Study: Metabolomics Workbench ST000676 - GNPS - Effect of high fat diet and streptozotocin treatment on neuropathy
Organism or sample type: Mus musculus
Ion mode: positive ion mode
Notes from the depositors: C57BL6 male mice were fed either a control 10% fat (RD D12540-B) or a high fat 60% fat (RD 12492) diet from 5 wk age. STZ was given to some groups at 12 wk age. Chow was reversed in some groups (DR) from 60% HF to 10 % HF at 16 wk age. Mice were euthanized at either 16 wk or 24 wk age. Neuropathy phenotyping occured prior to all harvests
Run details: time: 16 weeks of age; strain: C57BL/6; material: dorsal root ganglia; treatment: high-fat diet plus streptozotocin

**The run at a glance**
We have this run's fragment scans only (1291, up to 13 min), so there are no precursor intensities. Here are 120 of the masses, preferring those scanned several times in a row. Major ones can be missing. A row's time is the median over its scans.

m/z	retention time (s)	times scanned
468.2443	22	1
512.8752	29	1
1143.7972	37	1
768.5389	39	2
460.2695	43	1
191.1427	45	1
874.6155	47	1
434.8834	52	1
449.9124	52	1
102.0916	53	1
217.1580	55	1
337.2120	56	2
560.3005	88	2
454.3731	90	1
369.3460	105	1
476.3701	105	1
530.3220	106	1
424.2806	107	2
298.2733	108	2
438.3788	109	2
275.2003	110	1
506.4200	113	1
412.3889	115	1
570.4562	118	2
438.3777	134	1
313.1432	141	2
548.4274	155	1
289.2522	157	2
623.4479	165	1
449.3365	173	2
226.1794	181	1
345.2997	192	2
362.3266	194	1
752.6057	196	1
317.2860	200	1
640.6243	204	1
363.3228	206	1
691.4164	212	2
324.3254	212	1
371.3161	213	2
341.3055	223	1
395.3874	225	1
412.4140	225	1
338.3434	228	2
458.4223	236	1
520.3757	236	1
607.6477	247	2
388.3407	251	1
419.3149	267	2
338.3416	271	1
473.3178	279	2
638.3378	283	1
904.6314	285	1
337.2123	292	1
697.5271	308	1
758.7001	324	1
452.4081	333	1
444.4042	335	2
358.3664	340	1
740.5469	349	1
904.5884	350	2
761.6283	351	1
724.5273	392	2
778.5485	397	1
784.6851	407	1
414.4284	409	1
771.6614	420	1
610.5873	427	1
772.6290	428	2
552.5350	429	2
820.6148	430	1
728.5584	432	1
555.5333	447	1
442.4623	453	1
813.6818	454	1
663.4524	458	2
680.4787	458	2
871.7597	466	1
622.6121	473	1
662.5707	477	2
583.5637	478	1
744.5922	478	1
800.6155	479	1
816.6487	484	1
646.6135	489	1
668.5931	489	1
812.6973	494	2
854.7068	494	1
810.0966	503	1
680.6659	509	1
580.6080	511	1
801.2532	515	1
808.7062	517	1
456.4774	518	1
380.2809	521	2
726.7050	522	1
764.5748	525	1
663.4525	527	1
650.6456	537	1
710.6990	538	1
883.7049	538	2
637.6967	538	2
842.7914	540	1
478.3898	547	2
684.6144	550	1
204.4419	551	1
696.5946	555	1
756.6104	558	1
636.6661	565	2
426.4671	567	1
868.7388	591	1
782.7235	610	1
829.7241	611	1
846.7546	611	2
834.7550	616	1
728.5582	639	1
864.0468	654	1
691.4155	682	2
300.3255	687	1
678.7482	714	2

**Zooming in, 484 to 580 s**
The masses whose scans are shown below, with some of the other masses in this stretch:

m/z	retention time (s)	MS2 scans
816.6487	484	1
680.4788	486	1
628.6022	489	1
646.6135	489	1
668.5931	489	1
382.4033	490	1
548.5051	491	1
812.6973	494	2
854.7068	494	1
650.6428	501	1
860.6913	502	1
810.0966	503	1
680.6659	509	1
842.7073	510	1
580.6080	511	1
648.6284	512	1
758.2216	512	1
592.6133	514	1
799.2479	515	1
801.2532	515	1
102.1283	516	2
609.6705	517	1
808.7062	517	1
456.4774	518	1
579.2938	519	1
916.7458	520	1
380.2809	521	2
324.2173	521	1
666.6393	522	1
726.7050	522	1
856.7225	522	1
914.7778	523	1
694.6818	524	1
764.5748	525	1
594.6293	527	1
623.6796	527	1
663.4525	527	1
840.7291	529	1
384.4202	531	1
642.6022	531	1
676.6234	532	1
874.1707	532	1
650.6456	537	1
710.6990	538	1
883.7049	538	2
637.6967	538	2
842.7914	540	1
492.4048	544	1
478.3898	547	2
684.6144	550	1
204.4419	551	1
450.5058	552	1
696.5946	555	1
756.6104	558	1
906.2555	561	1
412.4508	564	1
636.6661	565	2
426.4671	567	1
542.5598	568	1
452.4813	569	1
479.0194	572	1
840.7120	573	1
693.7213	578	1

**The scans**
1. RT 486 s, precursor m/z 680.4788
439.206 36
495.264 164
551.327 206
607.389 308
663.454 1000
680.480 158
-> [M+NH4]+ of C42H63O4P; best candidate, uncertain: Tris(2,4-di-tert-butylphenyl)phosphate, CC(C)(C)c1ccc(OP(=O)(Oc2ccc(C(C)(C)C)cc2C(C)(C)C)Oc2ccc(C(C)(C)C)cc2C(C)(C)C)c(C(C)(C)C)c1. Likely class: Organic phosphoric acids and derivatives.
Candidates for C42H63O4P [M+NH4]+, with the chance of each:
  Tris(2,4-di-tert-butylphenyl)phosphate, CC(C)(C)c1ccc(OP(=O)(Oc2ccc(C(C)(C)C)cc2C(C)(C)C)Oc2ccc(C(C)(C)C)cc2C(C)(C)C)c(C(C)(C)C)c1: 0.61
  tris(3,5-ditert-butylphenyl) phosphate, CC(C)(C)c1cc(OP(=O)(Oc2cc(C(C)(C)C)cc(C(C)(C)C)c2)Oc2cc(C(C)(C)C)cc(C(C)(C)C)c2)cc(C(C)(C)C)c1: 0.04
  something else: 0.35
Fragment ions:
  680.480 C42H67NO4P+ precursor
  663.454 C42H64O4P+ (loss of NH3)
  607.389 C38H56O4P+ (loss of C4H11N)
  551.327 C34H48O4P+
  495.264 C30H40O4P+

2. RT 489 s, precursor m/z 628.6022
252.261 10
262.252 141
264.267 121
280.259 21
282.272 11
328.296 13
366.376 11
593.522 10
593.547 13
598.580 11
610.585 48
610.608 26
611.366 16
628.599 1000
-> Ion formula C42H78NO2+; adduct and structure open. A better scan would help confirm this.
Fragment ions:
  628.599 C42H78NO2+ precursor
  264.267 C18H34N+
  262.252 C18H32N+

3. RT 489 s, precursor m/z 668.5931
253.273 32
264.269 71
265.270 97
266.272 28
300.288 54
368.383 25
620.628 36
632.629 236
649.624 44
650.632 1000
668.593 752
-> Ion formula C42H79NNaO3+; adduct and structure open. This ion alone may not settle the call.

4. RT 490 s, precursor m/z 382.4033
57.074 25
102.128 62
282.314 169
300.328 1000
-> Tentative composition C25H52NO+.

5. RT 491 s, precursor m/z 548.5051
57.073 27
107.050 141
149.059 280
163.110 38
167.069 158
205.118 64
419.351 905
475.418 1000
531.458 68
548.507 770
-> Ion formula C35H66NO3+; adduct and structure open. Likely class: Fatty Acyls. A better scan would help confirm this.
Fragment ions:
  548.507 C35H66NO3+ precursor
  419.351 C27H47O3+
  149.059 C9H9O2+
  107.050 C7H7O+

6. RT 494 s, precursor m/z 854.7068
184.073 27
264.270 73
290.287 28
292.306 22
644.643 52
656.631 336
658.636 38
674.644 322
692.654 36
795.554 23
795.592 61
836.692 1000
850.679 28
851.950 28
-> Tentatively the lipid HexCer 44:2;O3 (C50H95NO9, [M+H]+).
Fragment ions:
  836.692 C50H94NO8+ (loss of H2O)
  674.644 C44H84NO3+
  656.631 C44H82NO2+

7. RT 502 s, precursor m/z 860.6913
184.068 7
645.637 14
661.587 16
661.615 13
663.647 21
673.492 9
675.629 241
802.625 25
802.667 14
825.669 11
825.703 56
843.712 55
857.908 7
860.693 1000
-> Likely the lipid HexCer 44:2;O2 (C50H95NO8, [M+Na]+). This ion alone may not settle the call.
Fragment ions:
  860.693 C50H95NNaO8+ precursor
  802.625 C47H87NaO8+•
  675.629 C44H83O4+
  661.615 C43H81O4+

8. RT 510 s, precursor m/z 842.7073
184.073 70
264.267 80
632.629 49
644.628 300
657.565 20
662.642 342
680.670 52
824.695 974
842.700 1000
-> Neutral losses: H2O to 824.695, C6H12O6 to 662.642.

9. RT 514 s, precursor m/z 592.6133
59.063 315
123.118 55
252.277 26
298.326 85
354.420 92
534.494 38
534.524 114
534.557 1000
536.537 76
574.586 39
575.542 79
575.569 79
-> Reads as inorganic or metal-containing ion.

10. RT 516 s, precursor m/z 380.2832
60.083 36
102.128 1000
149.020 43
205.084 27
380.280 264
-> By mass alone: 102.128 C6H16N+. Formula candidates: C19H42NO4S+ 0.12.

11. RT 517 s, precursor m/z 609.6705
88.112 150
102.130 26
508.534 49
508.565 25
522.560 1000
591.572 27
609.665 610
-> Reads as inorganic or metal-containing ion.

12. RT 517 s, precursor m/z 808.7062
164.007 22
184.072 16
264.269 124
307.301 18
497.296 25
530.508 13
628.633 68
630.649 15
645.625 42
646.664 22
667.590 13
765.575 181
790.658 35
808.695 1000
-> Tentative composition C49H94NO7+. A better scan would help confirm this.

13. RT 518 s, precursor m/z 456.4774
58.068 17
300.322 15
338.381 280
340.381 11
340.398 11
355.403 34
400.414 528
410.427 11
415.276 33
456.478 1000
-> Ion formula C29H62NO2+; adduct and structure open. A better scan would help confirm this.
Fragment ions:
  456.478 C29H62NO2+ precursor
  400.414 C25H54NO2+ (loss of C4H8)

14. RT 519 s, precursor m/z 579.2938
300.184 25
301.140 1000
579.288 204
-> Tentative composition C32H44NaO8+.
Fragment ions:
  579.288 C32H44NaO8+ precursor
  301.140 C16H22NaO4+

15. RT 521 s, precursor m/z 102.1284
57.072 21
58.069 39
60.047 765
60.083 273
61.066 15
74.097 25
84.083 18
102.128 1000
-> Tentative composition C6H16N+.

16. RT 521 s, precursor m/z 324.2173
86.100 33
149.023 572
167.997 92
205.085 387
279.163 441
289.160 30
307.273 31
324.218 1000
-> Tentative composition C18H30NO4+. A better scan would help confirm this.

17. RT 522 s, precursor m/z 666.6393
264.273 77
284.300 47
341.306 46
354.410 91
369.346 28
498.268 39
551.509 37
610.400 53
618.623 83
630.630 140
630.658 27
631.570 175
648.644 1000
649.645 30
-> Tentative composition C42H84NO4+. A better scan would help confirm this.

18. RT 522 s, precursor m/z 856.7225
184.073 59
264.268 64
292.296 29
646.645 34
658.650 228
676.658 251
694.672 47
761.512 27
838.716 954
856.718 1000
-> Tentatively the lipid HexCer 44:1;O3 (C50H97NO9, [M+H]+).
Fragment ions:
  856.718 C50H98NO9+ precursor
  838.716 C50H96NO8+ (loss of H2O)
  694.672 C44H88NO4+
  676.658 C44H86NO3+
  658.650 C44H84NO2+
  264.268 C18H34N+

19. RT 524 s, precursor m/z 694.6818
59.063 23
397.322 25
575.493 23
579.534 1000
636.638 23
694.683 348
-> Reads as inorganic or metal-containing ion. A better scan would help confirm this.

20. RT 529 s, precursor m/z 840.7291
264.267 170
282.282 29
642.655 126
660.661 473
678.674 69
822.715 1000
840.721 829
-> Neutral losses: H2O to 822.715, C6H12O6 to 660.661.

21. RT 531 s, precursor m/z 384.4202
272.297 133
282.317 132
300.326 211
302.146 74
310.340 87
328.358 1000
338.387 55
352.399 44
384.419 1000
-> Ion formula C25H54NO+; adduct and structure open. A better scan would help confirm this.
Fragment ions:
  384.419 C25H54NO+ precursor
  328.358 C21H46NO+ (loss of C4H8)
  300.326 C19H42NO+ (loss of C6H12)

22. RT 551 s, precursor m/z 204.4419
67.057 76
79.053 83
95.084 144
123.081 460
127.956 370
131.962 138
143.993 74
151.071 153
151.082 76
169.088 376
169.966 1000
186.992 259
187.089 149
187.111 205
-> Unassigned.

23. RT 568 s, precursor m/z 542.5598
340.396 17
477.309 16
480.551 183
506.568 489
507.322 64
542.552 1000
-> Reads as inorganic or metal-containing ion.

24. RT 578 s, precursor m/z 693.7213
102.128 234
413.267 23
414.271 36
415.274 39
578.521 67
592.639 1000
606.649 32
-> By mass alone: 102.128 C6H16N+. Formula candidates: C45H93N2O2+ 0.23.

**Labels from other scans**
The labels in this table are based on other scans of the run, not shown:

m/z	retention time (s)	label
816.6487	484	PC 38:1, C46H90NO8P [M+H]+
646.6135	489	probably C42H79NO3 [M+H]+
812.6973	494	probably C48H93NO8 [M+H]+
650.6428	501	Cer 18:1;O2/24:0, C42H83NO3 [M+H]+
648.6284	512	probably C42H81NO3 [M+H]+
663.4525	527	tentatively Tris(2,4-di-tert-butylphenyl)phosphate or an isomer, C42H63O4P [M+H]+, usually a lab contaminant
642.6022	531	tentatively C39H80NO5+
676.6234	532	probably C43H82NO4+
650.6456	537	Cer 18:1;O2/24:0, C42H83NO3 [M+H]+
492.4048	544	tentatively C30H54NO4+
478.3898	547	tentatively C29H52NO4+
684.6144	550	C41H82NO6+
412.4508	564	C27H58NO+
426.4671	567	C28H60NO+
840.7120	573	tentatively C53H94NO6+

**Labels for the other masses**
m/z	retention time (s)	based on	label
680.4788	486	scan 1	tentatively Tris(2,4-di-tert-butylphenyl)phosphate, C42H63O4P [M+NH4]+, usually a lab contaminant
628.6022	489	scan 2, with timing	probably [M+H-H2O]+ of the molecule that gives 646.6135 (C42H79NO3)
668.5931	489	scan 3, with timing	probably [M+Na]+ of the molecule that gives 646.6135 (C42H79NO3)
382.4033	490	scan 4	tentatively C25H52NO+
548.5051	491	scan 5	probably C35H66NO3+
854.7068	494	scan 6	tentatively HexCer 44:2;O3, C50H95NO9 [M+H]+
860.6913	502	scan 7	likely HexCer 44:2;O2, C50H95NO8 [M+Na]+
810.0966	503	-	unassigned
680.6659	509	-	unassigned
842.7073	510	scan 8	unassigned
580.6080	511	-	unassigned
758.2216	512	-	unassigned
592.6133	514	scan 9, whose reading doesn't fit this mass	unassigned
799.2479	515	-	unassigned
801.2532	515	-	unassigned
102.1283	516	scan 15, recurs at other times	tentatively C6H16N+ (perhaps background, or a peak's tail)
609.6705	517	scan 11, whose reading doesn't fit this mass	unassigned
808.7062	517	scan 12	tentatively C49H94NO7+
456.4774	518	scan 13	probably C29H62NO2+
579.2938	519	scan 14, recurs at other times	tentatively C32H44NaO8+ (perhaps background, or a peak's tail)
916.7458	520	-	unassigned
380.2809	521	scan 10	unassigned
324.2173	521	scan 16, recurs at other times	tentatively C18H30NO4+ (perhaps background, or a peak's tail)
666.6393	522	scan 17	tentatively C42H84NO4+
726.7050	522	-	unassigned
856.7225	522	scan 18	tentatively HexCer 44:1;O3, C50H97NO9 [M+H]+
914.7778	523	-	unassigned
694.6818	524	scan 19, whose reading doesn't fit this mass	unassigned
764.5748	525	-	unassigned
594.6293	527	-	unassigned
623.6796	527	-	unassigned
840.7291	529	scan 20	unassigned
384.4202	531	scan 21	probably C25H54NO+
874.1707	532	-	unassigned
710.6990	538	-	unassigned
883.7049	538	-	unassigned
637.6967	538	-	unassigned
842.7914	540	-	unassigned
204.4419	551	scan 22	unassigned
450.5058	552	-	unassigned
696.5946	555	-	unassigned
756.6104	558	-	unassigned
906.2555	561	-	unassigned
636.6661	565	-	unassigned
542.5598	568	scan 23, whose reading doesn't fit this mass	unassigned
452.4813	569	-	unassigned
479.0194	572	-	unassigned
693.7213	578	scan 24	unassigned

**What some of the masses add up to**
- At 489 s, 3 masses probably come from one molecule, C42H79NO3: 646.6135 [M+H]+, 668.5931 [M+Na]+ and 628.6022 [M+H-H2O]+.